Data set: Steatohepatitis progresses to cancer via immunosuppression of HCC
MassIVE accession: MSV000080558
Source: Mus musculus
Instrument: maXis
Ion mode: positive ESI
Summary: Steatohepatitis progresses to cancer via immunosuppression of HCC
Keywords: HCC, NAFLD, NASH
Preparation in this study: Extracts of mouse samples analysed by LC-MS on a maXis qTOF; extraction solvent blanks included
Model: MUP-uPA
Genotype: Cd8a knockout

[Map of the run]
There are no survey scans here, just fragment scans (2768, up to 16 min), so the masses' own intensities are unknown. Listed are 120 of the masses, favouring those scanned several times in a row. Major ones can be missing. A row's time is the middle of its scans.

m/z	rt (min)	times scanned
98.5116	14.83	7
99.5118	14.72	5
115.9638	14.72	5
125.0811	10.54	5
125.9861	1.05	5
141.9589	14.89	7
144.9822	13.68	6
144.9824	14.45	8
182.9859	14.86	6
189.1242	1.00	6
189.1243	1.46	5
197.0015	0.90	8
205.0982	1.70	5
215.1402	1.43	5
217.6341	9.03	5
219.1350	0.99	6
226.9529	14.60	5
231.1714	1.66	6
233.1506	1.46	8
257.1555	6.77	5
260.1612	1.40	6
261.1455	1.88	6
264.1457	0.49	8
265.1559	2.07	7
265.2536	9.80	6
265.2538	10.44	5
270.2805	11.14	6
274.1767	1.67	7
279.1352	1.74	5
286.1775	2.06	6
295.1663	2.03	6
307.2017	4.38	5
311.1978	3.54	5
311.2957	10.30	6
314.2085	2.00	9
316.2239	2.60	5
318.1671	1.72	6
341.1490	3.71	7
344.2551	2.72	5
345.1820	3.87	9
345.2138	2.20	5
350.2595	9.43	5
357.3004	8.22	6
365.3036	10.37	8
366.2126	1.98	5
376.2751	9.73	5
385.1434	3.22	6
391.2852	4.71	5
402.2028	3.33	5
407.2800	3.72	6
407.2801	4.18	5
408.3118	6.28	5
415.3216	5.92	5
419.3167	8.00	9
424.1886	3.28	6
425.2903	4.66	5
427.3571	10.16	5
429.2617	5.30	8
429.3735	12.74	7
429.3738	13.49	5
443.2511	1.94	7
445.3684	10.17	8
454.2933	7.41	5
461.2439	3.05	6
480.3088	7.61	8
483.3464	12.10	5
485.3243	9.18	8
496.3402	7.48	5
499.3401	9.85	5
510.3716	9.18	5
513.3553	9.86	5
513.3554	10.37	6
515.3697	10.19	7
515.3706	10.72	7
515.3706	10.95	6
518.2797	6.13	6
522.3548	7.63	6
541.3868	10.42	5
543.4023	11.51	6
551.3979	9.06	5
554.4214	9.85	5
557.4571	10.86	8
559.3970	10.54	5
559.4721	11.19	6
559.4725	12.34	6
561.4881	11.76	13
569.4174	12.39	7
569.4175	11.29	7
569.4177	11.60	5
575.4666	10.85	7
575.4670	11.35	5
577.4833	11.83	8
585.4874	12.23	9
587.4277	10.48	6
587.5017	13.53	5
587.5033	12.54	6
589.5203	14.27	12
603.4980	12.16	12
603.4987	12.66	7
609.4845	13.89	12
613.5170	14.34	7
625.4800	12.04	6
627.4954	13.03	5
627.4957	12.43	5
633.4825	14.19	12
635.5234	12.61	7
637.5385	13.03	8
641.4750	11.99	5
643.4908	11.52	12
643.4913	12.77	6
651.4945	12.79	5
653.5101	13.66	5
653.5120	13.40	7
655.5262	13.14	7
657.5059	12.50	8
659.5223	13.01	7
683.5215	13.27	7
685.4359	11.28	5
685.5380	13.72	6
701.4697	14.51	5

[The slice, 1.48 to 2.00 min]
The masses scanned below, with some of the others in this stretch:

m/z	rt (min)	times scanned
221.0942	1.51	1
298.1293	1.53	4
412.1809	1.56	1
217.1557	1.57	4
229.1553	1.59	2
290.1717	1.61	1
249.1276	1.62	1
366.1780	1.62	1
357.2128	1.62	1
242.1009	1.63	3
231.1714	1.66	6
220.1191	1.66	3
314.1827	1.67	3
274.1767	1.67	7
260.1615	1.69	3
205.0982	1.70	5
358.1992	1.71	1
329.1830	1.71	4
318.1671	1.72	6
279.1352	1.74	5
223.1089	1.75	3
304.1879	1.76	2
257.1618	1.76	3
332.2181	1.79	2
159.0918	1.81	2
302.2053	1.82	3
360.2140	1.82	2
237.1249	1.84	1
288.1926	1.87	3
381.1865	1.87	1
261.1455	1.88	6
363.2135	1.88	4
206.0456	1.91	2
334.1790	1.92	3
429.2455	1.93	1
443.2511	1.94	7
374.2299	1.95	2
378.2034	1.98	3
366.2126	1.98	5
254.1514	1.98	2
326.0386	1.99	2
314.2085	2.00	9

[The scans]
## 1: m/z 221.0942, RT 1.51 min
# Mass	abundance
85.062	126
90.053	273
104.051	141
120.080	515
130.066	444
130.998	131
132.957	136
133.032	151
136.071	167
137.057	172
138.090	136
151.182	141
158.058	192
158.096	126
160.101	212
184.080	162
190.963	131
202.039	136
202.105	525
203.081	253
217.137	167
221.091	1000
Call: Tentative composition C11H13N2O3+. This scan alone may not settle the call.

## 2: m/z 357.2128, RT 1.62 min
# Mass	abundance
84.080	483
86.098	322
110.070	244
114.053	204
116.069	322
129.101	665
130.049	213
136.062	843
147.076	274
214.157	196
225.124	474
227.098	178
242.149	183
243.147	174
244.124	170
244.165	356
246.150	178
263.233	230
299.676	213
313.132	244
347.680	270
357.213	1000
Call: Tentative composition C16H29N4O5+. This scan alone may not settle the call. (p = 0.62).
Peak assignments:
- 84.080 = C5H10N+
- 86.098 = C5H12N+
- 136.062 = C4H10NO4+
- 147.076 = C5H11N2O3+
- 214.157 = C10H20N3O2+
- 225.124 = C11H17N2O3+
- 242.149 = C11H20N3O3+
- 243.147 = C10H19N4O3+
- 244.165 = C11H22N3O3+
- 246.150 = C15H20NO2+
- 357.213 = C16H29N4O5+ (precursor)
Chance of each structure for C16H28N4O5 [M+H]+:
- 11% Ile-Pro-Gln, CCC(C)C(N)C(=O)N1CCCC1C(=O)NC(CCC(N)=O)C(=O)O
- 7% Leu-Pro-Gln, CC(C)CC(N)C(=O)N1CCCC1C(=O)NC(CCC(N)=O)C(=O)O
- 82% other

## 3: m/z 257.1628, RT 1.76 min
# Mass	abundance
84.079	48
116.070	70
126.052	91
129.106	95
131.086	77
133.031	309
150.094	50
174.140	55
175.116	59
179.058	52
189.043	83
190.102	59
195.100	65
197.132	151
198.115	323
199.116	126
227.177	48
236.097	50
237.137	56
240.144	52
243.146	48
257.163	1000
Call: Tentative composition C11H21N4O3+. This scan alone may not settle the call.

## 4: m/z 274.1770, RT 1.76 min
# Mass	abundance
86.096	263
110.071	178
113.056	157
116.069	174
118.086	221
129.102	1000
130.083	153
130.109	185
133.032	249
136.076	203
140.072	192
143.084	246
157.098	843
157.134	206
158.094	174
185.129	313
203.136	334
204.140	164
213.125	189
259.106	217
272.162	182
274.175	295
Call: Likely formula C12H23N3O4 ([M+H]+, ion C12H24N3O4+). This scan alone may not settle the call. (p = 0.76).
Peak assignments:
- 86.096 = C5H12N+
- 110.071 = C5H8N3+
- 118.086 = C5H12NO2+
- 129.102 = C6H13N2O+
- 136.076 = C8H10NO+
- 140.072 = C7H10NO2+
- 157.098 = C7H13N2O2+
- 157.134 = C8H17N2O+
- 158.094 = C6H12N3O2+
- 185.129 = C9H17N2O2+
- 213.125 = C10H17N2O3+
- 274.175 = C12H24N3O4+ (precursor)

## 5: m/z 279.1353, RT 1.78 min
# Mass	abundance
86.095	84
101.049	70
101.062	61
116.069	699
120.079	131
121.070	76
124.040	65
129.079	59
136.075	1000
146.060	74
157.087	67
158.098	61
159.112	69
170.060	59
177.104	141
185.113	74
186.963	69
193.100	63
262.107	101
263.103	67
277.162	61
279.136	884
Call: Tentatively tyrosyl-proline, NC(Cc1ccc(O)cc1)C(=O)N1CCCC1C(=O)O or a related isomer (C14H18N2O4, [M+H]+). (p = 0.65).
Peak assignments:
- 86.095 = C5H12N+
- 124.040 = C6H6NO2+
- 136.075 = C8H10NO+
- 146.060 = C9H8NO+
- 157.087 = C8H13O3+
- 159.112 = C7H15N2O2+
- 170.060 = C11H8NO+
- 177.104 = C10H13N2O+
- 262.107 = C14H16NO4+
- 263.103 = C13H15N2O4+
- 279.136 = C14H19N2O4+ (precursor)
Chance of each structure for C14H18N2O4 [M+H]+:
- 43% tyrosyl-proline, NC(Cc1ccc(O)cc1)C(=O)N1CCCC1C(=O)O
- 57% other

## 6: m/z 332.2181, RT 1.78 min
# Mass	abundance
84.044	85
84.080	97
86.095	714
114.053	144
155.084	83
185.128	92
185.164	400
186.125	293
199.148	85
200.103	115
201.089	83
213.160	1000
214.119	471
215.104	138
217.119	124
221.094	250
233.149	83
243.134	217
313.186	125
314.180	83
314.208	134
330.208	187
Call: Likely formula C15H29N3O5 ([M+H]+, ion C15H30N3O5+). (p = 0.88). Class: Polypeptides. This scan alone may not settle the call.
Peak assignments:
- 84.044 = C4H6NO+
- 84.080 = C5H10N+
- 86.095 = C5H12N+
- 185.128 = C9H17N2O2+
- 185.164 = C10H21N2O+
- 186.125 = C8H16N3O2+
- 200.103 = C8H14N3O3+
- 201.089 = C8H13N2O4+
- 213.160 = C11H21N2O2+
- 214.119 = C9H16N3O3+
- 215.104 = C9H15N2O4+
- 217.119 = C9H17N2O4+
- 233.149 = C10H21N2O4+
- 243.134 = C11H19N2O4+
- 314.208 = C15H28N3O4+
Chance of each structure for C15H29N3O5 [M+H]+:
- 21% Ile-Val-Thr, CCC(C)C(N)C(=O)NC(C(=O)NC(C(=O)O)C(C)O)C(C)C
- 17% Leu-Val-Thr, CC(C)CC(N)C(=O)NC(C(=O)NC(C(=O)O)C(C)O)C(C)C
- 62% other

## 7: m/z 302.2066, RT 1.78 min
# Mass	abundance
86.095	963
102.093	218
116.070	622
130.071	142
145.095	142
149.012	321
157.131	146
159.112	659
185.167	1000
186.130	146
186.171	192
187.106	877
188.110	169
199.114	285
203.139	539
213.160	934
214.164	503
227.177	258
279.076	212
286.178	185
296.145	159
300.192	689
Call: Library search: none. No formula scored well. By mass alone: 116.070 C5H10NO2+, 102.093 C5H12NO+.

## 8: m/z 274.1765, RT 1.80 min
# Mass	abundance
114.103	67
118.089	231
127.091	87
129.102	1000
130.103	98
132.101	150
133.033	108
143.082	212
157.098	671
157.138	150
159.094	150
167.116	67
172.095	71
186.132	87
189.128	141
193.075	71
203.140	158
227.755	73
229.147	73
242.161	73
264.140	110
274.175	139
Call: Tentative composition C12H24N3O4+. (p = 0.58). Class: Carboxylic acids and derivatives.
Peak assignments:
- 114.103 = C5H12N3+
- 129.102 = C6H13N2O+
- 132.101 = C6H14NO2+
- 143.082 = C6H11N2O2+
- 157.098 = C7H13N2O2+
- 203.140 = C9H19N2O3+
- 274.175 = C12H24N3O4+ (precursor)
Chance of each structure for C12H23N3O4 [M+H]+:
- 14% Gly-Val-Val, CC(C)C(NC(=O)C(NC(=O)CN)C(C)C)C(=O)O
- 86% other

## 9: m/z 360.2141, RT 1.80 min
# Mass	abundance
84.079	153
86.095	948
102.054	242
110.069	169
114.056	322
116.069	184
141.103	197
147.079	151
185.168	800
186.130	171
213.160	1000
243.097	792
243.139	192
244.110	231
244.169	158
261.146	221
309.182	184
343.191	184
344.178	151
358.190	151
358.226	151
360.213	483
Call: Likely formula C16H29N3O6 ([M+H]+, ion C16H30N3O6+). This scan alone may not settle the call. (p = 0.74).
Peak assignments:
- 102.054 = C4H8NO2+
- 114.056 = C5H8NO2+
- 141.103 = C7H13N2O+
- 213.160 = C11H21N2O2+
- 243.097 = C10H15N2O5+
- 261.146 = C11H21N2O5+
- 360.213 = C16H30N3O6+ (precursor)
Chance of each structure for C16H29N3O6 [M+H]+:
- 12% Leu-Val-Glu, CC(C)CC(N)C(=O)NC(C(=O)NC(CCC(=O)O)C(=O)O)C(C)C
- 6% Ile-Val-Glu, CCC(C)C(N)C(=O)NC(C(=O)NC(CCC(=O)O)C(=O)O)C(C)C
- 4% Val-Leu-Glu, CC(C)CC(NC(=O)C(N)C(C)C)C(=O)NC(CCC(=O)O)C(=O)O
- 3% Val-Ile-Glu, CCC(C)C(NC(=O)C(N)C(C)C)C(=O)NC(CCC(=O)O)C(=O)O
- 75% other

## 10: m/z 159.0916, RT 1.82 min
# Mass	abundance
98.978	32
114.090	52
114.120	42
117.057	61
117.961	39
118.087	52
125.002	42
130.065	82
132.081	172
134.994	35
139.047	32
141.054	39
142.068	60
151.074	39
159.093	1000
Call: The ion is C10H11N2+. Possibly formed in the source.

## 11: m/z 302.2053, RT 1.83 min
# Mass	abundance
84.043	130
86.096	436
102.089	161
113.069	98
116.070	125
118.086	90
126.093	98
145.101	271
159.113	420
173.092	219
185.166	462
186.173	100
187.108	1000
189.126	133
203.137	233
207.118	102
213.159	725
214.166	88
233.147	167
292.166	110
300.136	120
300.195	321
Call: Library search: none. No formula scored well. By mass alone: 118.086 C5H12NO2+, 116.070 C5H10NO2+, 86.096 C5H12N+. Commonly read as 86.096 (leucine or isoleucine immonium), though other structures fit.

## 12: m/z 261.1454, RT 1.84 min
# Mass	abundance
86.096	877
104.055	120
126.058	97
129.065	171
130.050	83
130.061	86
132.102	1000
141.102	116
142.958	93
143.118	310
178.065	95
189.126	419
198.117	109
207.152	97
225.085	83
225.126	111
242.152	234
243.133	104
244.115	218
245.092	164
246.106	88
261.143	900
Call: Tentatively gamma-Glutamylleucine, CC(C)CC(NC(=O)CCC(N)C(=O)O)C(=O)O or a related isomer (C11H20N2O5, [M+H]+). (p = 0.58). Class: Carboxylic acids and derivatives.
Peak assignments:
- 86.096 = C5H12N+
- 129.065 = C5H9N2O2+
- 130.050 = C5H8NO3+
- 132.102 = C6H14NO2+
- 141.102 = C7H13N2O+
- 143.118 = C7H15N2O+
- 225.126 = C11H17N2O3+
- 243.133 = C11H19N2O4+
- 261.143 = C11H21N2O5+ (precursor)
Chance of each structure for C11H20N2O5 [M+H]+:
- 31% gamma-Glutamylleucine, CC(C)CC(NC(=O)CCC(N)C(=O)O)C(=O)O
- 21% gamma-Glu-Ile, CCC(C)C(NC(=O)CCC(N)C(=O)O)C(=O)O
- 48% other

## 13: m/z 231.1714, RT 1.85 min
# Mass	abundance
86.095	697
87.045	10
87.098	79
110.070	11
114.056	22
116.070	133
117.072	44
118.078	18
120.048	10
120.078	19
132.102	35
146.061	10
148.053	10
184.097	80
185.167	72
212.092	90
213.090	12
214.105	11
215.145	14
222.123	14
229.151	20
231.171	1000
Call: Likely formula C11H22N2O3 ([M+H]+, ion C11H23N2O3+). This scan alone may not settle the call. (p = 0.93).
Peak assignments:
- 86.095 = C5H12N+
- 116.070 = C5H10NO2+
- 132.102 = C6H14NO2+
- 231.171 = C11H23N2O3+ (precursor)
Chance of each structure for C11H22N2O3 [M+H]+:
- 7% Valylleucine, CC(C)CC(NC(=O)C(N)C(C)C)C(=O)O
- 6% ValylIsoleucine, CCC(C)C(NC(=O)C(N)C(C)C)C(=O)O
- 5% Leucylvaline, CC(C)CC(N)C(=O)NC(C(=O)O)C(C)C
- 3% CCCCNCC(=O)NC(C(=O)O)C(C)C
- 3% 2-(5-aminopentanoylamino)-4-methylpentanoic acid, CC(C)CC(NC(=O)CCCCN)C(=O)O
- 76% other

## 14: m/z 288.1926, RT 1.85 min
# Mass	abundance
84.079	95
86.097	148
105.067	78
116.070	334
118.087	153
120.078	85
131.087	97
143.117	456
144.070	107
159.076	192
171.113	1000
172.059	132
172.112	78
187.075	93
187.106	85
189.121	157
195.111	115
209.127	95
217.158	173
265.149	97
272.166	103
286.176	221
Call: Tentative composition C13H26N3O4+. (p = 0.58).
Peak assignments:
- 86.097 = C5H12N+
- 105.067 = C3H9N2O2+
- 116.070 = C5H10NO2+
- 118.087 = C5H12NO2+
- 131.087 = C10H11+
- 159.076 = C6H11N2O3+
- 171.113 = C8H15N2O2+
- 172.112 = C12H14N+
- 209.127 = C11H17N2O2+
Chance of each structure for C13H25N3O4 [M+H]+:
- 19% Gly-Ile-Val, CCC(C)C(NC(=O)CN)C(=O)NC(C(=O)O)C(C)C
- 8% Gly-Leu-Val, CC(C)CC(NC(=O)CN)C(=O)NC(C(=O)O)C(C)C
- 5% Val-Ala-Val, CC(NC(=O)C(N)C(C)C)C(=O)NC(C(=O)O)C(C)C
- 4% Ala-Val-Val, CC(N)C(=O)NC(C(=O)NC(C(=O)O)C(C)C)C(C)C
- 64% other

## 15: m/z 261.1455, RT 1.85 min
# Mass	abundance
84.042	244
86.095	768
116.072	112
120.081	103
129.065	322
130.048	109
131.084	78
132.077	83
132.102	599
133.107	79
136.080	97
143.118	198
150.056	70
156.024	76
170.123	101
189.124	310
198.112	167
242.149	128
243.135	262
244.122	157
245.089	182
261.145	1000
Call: The ion is C11H21N2O5+. (p = 0.97). Class: Carboxylic acids and derivatives. This scan alone may not settle the call.
Peak assignments:
- 116.072 = C5H10NO2+
- 120.081 = C8H10N+
- 129.065 = C5H9N2O2+
- 132.102 = C6H14NO2+
- 143.118 = C7H15N2O+
- 150.056 = C8H8NO2+
- 189.124 = C8H17N2O3+
- 198.112 = C10H16NO3+
- 243.135 = C11H19N2O4+
- 261.145 = C11H21N2O5+ (precursor)

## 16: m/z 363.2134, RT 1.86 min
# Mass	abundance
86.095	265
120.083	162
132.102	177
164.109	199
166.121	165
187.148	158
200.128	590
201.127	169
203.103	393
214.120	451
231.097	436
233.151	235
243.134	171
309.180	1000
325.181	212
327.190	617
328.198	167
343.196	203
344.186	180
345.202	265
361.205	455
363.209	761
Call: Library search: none. Candidate ion formulas, none certain: C16H31N2O7+ 0.49. Mass differences fit H2O to 345.202, 2 H2O to 327.190, 3 H2O to 309.180. By mass alone: 86.095 C5H12N+. Commonly read as 86.095 (leucine or isoleucine immonium), though other structures fit.

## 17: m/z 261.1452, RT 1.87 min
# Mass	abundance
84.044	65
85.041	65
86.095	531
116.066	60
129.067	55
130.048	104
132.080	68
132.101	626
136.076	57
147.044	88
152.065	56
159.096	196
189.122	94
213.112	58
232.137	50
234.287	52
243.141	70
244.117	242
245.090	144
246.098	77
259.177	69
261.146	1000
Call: Tentatively gamma-Glutamylleucine, CC(C)CC(NC(=O)CCC(N)C(=O)O)C(=O)O or a related isomer (C11H20N2O5, [M+H]+). (p = 0.58). Class: Carboxylic acids and derivatives.
Peak assignments:
- 84.044 = C4H6NO+
- 85.041 = C3H5N2O+
- 129.067 = C5H9N2O2+
- 132.080 = C9H10N+
- 132.101 = C6H14NO2+
- 136.076 = C8H10NO+
- 147.044 = C9H7O2+
- 189.122 = C8H17N2O3+
- 244.117 = C11H18NO5+
- 261.146 = C11H21N2O5+ (precursor)
Chance of each structure for C11H20N2O5 [M+H]+:
- 37% gamma-Glutamylleucine, CC(C)CC(NC(=O)CCC(N)C(=O)O)C(=O)O
- 21% gamma-Glu-Ile, CCC(C)C(NC(=O)CCC(N)C(=O)O)C(=O)O
- 4% 2-[[(4S)-4-amino-4-carboxybutanoyl]amino]hexanoic acid, CCCCC(NC(=O)CCC(N)C(=O)O)C(=O)O
- 38% other

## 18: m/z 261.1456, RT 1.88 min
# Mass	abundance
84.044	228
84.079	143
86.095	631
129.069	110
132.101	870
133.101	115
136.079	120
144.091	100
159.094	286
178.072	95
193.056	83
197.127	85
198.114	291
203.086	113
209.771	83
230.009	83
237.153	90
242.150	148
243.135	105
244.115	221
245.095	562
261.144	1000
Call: Tentatively gamma-Glutamylleucine, CC(C)CC(NC(=O)CCC(N)C(=O)O)C(=O)O or a related isomer (C11H20N2O5, [M+H]+).

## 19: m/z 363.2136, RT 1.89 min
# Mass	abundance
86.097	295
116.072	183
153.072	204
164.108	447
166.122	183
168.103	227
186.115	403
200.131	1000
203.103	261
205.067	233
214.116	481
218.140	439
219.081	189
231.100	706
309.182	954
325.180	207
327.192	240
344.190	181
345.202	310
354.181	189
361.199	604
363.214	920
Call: Tentative composition C16H31N2O7+. This scan alone may not settle the call. (p = 0.76).
Peak assignments:
- 86.097 = C5H12N+
- 116.072 = C5H10NO2+
- 164.108 = C10H14NO+
- 166.122 = C10H16NO+
- 168.103 = C9H14NO2+
- 203.103 = C8H15N2O4+
- 218.140 = C10H20NO4+
- 231.100 = C14H15O3+
- 309.182 = C16H25N2O4+
- 327.192 = C16H27N2O5+
- 345.202 = C16H29N2O6+
- 363.214 = C16H31N2O7+ (precursor)

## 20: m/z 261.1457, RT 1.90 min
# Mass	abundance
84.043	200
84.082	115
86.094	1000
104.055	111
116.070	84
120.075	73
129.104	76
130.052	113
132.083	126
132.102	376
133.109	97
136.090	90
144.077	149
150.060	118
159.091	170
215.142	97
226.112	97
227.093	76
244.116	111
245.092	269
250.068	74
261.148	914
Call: Likely formula C11H20N2O5 ([M+H]+, ion C11H21N2O5+).

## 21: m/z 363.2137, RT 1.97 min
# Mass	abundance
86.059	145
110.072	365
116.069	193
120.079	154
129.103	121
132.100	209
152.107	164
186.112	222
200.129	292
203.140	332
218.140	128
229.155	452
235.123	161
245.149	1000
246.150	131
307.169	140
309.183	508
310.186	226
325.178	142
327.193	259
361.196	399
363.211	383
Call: Likely formula C16H30N2O7 ([M+H]+, ion C16H31N2O7+). This scan alone may not settle the call. (p = 0.71).
Peak assignments:
- 129.103 = C6H13N2O+
- 152.107 = C9H14NO+
- 186.112 = C9H16NO3+
- 200.129 = C10H18NO3+
- 203.140 = C9H19N2O3+
- 218.140 = C10H20NO4+
- 229.155 = C11H21N2O3+
- 245.149 = C11H21N2O4+
- 309.183 = C16H25N2O4+
- 327.193 = C16H27N2O5+
- 363.211 = C16H31N2O7+ (precursor)

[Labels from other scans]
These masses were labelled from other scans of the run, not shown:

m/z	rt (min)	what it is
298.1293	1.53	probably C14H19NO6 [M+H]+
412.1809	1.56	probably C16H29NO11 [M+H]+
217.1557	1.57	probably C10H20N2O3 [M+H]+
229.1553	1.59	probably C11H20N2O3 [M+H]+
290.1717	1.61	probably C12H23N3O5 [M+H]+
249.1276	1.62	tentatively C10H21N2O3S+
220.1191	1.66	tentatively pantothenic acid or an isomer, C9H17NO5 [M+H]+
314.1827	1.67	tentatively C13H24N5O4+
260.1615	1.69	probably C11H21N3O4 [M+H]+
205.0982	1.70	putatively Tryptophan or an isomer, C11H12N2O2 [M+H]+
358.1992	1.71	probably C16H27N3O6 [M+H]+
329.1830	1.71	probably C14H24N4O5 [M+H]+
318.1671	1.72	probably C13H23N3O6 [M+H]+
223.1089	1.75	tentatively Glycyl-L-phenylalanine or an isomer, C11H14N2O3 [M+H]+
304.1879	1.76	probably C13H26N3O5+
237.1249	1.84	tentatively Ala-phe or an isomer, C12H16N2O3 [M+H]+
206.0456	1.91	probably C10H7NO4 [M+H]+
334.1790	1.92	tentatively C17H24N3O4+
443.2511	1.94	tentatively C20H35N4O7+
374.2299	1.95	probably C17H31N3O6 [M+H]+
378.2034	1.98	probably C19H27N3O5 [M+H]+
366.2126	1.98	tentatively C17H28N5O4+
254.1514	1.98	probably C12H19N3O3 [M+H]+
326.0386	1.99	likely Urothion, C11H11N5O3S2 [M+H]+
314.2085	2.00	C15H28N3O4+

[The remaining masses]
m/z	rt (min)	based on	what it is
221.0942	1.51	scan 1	tentatively C11H13N2O3+
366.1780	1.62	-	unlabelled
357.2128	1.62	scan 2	tentatively C16H29N4O5+
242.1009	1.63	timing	probably [M+Na]+ of the molecule that gives 220.1191 (tentatively pantothenic acid or an isomer)
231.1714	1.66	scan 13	probably C11H22N2O3 [M+H]+
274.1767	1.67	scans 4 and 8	probably C12H23N3O4 [M+H]+
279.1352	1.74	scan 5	tentatively tyrosyl-proline or an isomer, C14H18N2O4 [M+H]+
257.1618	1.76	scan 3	tentatively C11H21N4O3+
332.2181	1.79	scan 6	probably C15H29N3O5 [M+H]+
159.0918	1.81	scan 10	probably C10H11N2+
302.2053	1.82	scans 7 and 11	unlabelled
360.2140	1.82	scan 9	probably C16H29N3O6 [M+H]+
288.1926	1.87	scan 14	tentatively C13H26N3O4+
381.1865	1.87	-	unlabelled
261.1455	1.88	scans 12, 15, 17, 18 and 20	tentatively gamma-Glutamylleucine or an isomer, C11H20N2O5 [M+H]+
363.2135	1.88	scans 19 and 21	probably C16H30N2O7 [M+H]+
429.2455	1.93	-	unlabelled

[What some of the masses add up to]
- At 1.66 min, 2 masses probably come from one molecule, tentatively pantothenic acid or an isomer (C9H17NO5): 220.1191 [M+H]+ and 242.1009 [M+Na]+.